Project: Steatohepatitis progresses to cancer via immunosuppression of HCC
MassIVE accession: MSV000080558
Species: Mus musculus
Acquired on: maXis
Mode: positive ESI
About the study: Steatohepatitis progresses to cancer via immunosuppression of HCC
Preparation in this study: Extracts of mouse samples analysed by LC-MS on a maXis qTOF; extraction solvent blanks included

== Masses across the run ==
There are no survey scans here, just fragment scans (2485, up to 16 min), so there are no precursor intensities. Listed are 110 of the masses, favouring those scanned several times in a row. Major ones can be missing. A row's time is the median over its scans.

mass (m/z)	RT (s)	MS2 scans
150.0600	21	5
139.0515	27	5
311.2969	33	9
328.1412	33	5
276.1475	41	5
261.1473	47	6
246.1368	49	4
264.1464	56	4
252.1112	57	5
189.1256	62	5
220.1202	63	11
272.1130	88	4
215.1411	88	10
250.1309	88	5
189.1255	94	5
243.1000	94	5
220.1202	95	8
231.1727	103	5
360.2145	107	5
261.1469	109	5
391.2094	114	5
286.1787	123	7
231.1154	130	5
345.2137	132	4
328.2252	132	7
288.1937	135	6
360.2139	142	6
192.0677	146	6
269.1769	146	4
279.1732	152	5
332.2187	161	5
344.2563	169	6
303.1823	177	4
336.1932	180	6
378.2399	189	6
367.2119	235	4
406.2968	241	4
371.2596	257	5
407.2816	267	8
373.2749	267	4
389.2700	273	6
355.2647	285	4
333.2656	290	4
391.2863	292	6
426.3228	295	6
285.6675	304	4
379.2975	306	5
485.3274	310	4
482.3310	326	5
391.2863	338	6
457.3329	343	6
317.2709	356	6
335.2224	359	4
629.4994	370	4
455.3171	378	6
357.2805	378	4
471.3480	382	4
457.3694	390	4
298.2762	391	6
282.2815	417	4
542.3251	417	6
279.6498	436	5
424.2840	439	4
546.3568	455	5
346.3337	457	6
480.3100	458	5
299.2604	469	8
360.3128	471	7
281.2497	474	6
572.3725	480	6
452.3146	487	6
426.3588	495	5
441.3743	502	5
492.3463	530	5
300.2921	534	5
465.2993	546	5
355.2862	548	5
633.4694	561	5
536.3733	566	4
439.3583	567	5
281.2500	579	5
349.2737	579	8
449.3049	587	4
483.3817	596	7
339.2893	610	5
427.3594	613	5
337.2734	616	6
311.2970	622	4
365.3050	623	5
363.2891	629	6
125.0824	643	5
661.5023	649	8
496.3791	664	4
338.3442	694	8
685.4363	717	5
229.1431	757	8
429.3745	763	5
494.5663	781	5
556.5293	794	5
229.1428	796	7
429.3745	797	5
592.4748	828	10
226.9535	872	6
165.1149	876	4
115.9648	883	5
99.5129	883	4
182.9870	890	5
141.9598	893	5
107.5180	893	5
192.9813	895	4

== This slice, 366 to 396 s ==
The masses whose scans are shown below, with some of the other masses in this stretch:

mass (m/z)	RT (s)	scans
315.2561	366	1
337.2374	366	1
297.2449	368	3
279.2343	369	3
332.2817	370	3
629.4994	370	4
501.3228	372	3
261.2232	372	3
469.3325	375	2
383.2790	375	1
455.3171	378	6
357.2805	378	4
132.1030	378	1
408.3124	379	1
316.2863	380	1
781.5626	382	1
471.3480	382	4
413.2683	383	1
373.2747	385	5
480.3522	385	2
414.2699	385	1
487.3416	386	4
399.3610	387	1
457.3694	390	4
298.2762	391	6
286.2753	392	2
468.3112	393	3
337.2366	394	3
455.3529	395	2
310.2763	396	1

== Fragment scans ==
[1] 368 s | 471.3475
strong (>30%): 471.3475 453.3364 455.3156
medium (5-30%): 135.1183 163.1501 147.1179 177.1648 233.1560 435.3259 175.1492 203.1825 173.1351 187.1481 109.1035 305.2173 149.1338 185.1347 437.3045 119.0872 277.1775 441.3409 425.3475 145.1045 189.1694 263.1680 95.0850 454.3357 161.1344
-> Composition C30H47O4+; not identified further.

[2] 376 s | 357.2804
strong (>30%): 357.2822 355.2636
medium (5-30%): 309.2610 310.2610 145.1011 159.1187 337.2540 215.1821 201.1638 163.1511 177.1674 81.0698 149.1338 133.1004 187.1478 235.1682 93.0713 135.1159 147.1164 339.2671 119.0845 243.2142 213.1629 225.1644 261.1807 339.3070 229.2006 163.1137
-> Composition C24H37O2+; not identified further. This scan alone may not settle the call.

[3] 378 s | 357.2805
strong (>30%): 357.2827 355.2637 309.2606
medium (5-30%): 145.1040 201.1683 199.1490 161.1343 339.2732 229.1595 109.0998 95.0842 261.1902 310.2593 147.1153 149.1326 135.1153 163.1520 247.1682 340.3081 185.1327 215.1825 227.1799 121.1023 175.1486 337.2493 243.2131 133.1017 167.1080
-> Tentative formulas, best first: C24H37O2+, score 0.86. Under C24H37O2+: fragment formulas: 309.2606 C23H33+, 229.1595 C16H21O+, 227.1799 C17H23+, 199.1490 C15H19+, 185.1327 C14H17+, 175.1486 C13H19+, 167.1080 C10H15O2+, 149.1326 C11H17+, 133.1017 C10H13+, 121.1023 C9H13+. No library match.

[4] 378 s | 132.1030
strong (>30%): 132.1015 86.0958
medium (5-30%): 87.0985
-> Tentatively Leucine, CC(C)CC(N)C(=O)O or a related isomer (C6H13NO2, [M+H]+).
Assigned peaks:
  132.1015 precursor
  86.0958 C5H12N+

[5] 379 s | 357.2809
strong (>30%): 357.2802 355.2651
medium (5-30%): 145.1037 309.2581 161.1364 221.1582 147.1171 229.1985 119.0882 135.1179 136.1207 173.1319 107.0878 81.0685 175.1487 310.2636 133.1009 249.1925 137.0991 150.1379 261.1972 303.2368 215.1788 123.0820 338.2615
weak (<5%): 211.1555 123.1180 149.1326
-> Tentative composition C24H37O2+.

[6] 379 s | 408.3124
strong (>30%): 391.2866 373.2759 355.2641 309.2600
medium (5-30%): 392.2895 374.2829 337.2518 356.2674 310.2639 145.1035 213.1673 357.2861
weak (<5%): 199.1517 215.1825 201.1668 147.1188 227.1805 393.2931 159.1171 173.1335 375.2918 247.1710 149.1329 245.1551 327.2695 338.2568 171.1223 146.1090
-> Tentatively 12-Ketolithocholic acid, CC(CCC(=O)O)C1CCC2C3CCC4CC(O)CCC4(C)C3CC(=O)C12C (C24H38O4, [M+NH4]+). Class: Steroids and steroid derivatives.
Assigned peaks:
  391.2866 C24H39O4+
  374.2829 C24H38O3+•
  373.2759 C24H37O3+
  355.2641 C24H35O2+
  309.2600 C23H33+
Candidates for C24H38O4 [M+NH4]+, with the chance of each:
  12-Ketolithocholic acid, CC(CCC(=O)O)C1CCC2C3CCC4CC(O)CCC4(C)C3CC(=O)C12C (56%)
  7beta-Hydroxy-12-oxo-5beta-cholan-24-oic Acid, CC(CCC(=O)O)C1CCC2C3C(O)CC4CCCCC4(C)C3CC(=O)C12C (7%)
  3a,7k-chenodeoxy-cholic-acid, CC(CCC(=O)O)C1CCC2C3C(=O)CC4CC(O)CCC4(C)C3CCC12C (6%)
  other (31%)

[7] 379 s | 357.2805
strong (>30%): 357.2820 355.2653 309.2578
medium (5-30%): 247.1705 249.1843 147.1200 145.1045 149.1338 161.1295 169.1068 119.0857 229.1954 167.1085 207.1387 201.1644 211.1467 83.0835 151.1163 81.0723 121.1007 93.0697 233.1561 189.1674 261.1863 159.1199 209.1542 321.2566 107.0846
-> Composition C24H37O2+; not identified further.

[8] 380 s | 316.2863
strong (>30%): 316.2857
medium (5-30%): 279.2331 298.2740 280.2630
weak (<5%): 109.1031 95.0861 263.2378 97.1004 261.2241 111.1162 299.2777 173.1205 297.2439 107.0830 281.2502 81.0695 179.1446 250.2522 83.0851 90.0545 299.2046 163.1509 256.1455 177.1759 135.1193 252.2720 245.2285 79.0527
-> Tentative composition C18H38NO3+.

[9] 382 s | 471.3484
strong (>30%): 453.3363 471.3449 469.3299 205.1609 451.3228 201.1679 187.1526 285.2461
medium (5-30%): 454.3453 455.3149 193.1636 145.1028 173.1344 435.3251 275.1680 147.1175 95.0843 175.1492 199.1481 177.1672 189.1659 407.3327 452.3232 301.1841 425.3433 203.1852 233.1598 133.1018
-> Neutral losses: H2O to 453.3363, CH2O2 to 425.3433, CH2O2 + H2O to 407.3327. Low-mass fragments fit 147.1175 C11H15+, 133.1018 C10H13+. No confident formula. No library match.

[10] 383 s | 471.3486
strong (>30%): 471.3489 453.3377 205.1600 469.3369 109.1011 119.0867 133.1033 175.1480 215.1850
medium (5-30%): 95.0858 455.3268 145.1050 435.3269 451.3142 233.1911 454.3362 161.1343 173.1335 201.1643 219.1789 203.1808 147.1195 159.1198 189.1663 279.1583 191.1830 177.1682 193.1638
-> Ion C30H47O4+, likely [M+H]+ of C30H46O4; structure open.

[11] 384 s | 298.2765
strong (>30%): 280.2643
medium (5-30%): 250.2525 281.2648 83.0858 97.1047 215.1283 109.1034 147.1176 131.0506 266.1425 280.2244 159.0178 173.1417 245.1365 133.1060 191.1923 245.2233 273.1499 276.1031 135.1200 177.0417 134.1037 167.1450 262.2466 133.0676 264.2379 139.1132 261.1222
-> Tentative composition C18H36NO2+.
Assigned peaks:
  280.2643 C18H34NO+
  250.2525 C17H32N+
  147.1176 C11H15+
  139.1132 C9H15O+
  83.0858 C6H11+

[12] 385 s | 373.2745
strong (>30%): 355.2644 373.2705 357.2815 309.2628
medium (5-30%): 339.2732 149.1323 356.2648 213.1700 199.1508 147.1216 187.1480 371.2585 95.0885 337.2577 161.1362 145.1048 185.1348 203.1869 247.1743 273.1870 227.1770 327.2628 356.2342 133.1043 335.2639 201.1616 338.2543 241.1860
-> Neutral losses: H2O to 355.2644. Low-mass fragments fit 149.1323 C11H17+. No confident formula. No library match.

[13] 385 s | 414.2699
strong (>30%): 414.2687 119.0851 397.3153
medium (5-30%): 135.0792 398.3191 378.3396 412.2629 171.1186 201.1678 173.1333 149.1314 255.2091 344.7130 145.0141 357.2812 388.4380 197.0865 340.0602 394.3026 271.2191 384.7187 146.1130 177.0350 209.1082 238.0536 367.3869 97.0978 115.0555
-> Low-mass fragments fit 173.1333 C13H17+, 145.0141 C5H5O5+, 119.0851 C9H11+, 115.0555 C9H7+. No confident formula. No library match.

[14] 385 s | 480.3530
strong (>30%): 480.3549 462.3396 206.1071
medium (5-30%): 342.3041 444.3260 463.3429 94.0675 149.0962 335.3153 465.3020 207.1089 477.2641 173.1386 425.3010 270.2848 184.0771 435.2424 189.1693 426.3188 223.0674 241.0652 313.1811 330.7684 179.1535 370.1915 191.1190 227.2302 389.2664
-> Tentative composition C24H50NO8+. This scan alone may not settle the call.

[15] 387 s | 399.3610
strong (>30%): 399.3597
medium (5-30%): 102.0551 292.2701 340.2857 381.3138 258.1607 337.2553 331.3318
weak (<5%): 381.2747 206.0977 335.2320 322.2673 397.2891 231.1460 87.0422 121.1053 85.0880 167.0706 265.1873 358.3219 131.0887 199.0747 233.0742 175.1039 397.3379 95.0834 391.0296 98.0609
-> Low-mass fragments fit 102.0551 C4H8NO2+, 98.0609 C5H8NO+. No confident formula. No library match.

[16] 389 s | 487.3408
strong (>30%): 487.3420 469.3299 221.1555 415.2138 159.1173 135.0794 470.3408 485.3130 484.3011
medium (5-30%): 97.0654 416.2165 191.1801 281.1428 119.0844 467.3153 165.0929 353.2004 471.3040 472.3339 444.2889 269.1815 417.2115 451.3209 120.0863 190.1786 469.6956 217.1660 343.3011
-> Neutral losses: H2O to 469.3299, 2 H2O to 451.3209. Low-mass fragments fit 159.1173 C12H15+, 97.0654 C6H9O+. No confident formula. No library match.

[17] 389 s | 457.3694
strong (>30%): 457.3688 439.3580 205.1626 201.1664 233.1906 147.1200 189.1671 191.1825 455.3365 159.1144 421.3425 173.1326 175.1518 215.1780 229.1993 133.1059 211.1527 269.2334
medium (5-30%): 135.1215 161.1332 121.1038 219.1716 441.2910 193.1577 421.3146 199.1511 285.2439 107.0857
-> Composition C30H49O3+; not identified further. Much of the strong signal is not assigned to this ion.

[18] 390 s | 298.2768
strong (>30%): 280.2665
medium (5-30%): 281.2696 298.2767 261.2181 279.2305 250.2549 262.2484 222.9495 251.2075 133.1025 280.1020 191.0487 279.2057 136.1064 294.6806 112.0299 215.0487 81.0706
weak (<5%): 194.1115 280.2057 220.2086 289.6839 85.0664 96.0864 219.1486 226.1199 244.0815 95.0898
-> Composition C18H36NO2+; not identified further. This scan alone may not settle the call.

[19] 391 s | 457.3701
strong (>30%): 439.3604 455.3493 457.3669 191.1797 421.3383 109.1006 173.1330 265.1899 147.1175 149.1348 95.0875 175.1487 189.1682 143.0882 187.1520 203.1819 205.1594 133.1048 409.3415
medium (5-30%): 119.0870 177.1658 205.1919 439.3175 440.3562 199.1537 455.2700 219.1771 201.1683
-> Composition C30H49O3+; not identified further. Much of the strong signal is not assigned to this ion.

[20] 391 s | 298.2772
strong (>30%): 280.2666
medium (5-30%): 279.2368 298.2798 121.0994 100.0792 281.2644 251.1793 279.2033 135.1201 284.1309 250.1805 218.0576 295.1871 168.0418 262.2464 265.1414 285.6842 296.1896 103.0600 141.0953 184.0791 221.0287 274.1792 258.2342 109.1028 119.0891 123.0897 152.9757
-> Neutral losses: H2O to 280.2666. No confident formula. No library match.

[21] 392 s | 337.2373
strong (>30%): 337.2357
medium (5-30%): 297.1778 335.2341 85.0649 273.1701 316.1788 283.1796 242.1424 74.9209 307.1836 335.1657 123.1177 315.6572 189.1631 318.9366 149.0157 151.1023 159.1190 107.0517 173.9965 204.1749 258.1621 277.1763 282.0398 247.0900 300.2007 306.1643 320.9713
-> Low-mass fragments fit 123.1177 C9H15+. No confident formula. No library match.

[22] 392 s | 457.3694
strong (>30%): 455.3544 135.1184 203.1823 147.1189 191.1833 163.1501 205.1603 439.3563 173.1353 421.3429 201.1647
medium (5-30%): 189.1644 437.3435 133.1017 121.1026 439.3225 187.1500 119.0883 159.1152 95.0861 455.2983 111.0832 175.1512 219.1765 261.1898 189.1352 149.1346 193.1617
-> Composition C30H49O3+; not identified further. Much of the strong signal is not assigned to this ion.

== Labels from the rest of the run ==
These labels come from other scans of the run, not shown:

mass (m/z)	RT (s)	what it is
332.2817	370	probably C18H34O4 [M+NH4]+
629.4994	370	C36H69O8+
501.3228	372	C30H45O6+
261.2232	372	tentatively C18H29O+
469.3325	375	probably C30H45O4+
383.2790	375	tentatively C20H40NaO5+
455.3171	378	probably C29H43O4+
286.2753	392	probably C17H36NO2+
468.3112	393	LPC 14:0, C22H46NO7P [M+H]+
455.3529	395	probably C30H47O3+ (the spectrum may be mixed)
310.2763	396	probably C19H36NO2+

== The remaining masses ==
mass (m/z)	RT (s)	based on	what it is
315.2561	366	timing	probably [M+H]+ of the molecule that gives 332.2817 (C18H34O4)
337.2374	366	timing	probably [M+Na]+ of the molecule that gives 332.2817 (C18H34O4)
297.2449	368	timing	probably [M+H-H2O]+ of the molecule that gives 332.2817 (C18H34O4)
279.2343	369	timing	probably [M+H-2H2O]+ of the molecule that gives 332.2817 (C18H34O4)
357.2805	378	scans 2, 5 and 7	probably C24H37O2+
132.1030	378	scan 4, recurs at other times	tentatively Leucine or an isomer, C6H13NO2 [M+H]+ (perhaps background, or a peak's tail)
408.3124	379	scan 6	tentatively 12-Ketolithocholic acid, C24H38O4 [M+NH4]+
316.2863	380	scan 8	tentatively C18H38NO3+
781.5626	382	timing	probably [2M+H]+ of the molecule that gives 408.3124 (tentatively 12-Ketolithocholic acid)
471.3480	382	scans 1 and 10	probably C30H46O4 [M+H]+
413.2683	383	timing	probably [M+Na]+ of the molecule that gives 408.3124 (tentatively 12-Ketolithocholic acid)
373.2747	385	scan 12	unknown
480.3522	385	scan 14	tentatively C24H50NO8+
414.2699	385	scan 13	unknown
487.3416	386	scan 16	unknown
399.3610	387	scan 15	unknown
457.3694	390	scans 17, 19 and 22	probably C30H49O3+ (the spectrum may be mixed)
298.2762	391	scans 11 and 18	tentatively C18H36NO2+
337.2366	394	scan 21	unknown

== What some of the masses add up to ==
- At 370 s, 5 masses probably come from one molecule, C18H34O4: 332.2817 [M+NH4]+, 315.2561 [M+H]+, 337.2374 [M+Na]+, 297.2449 [M+H-H2O]+ and 279.2343 [M+H-2H2O]+.
- At 379 s, 3 masses probably come from one molecule, tentatively 12-Ketolithocholic acid (C24H38O4): 408.3124 [M+NH4]+, 413.2683 [M+Na]+ and 781.5626 [2M+H]+.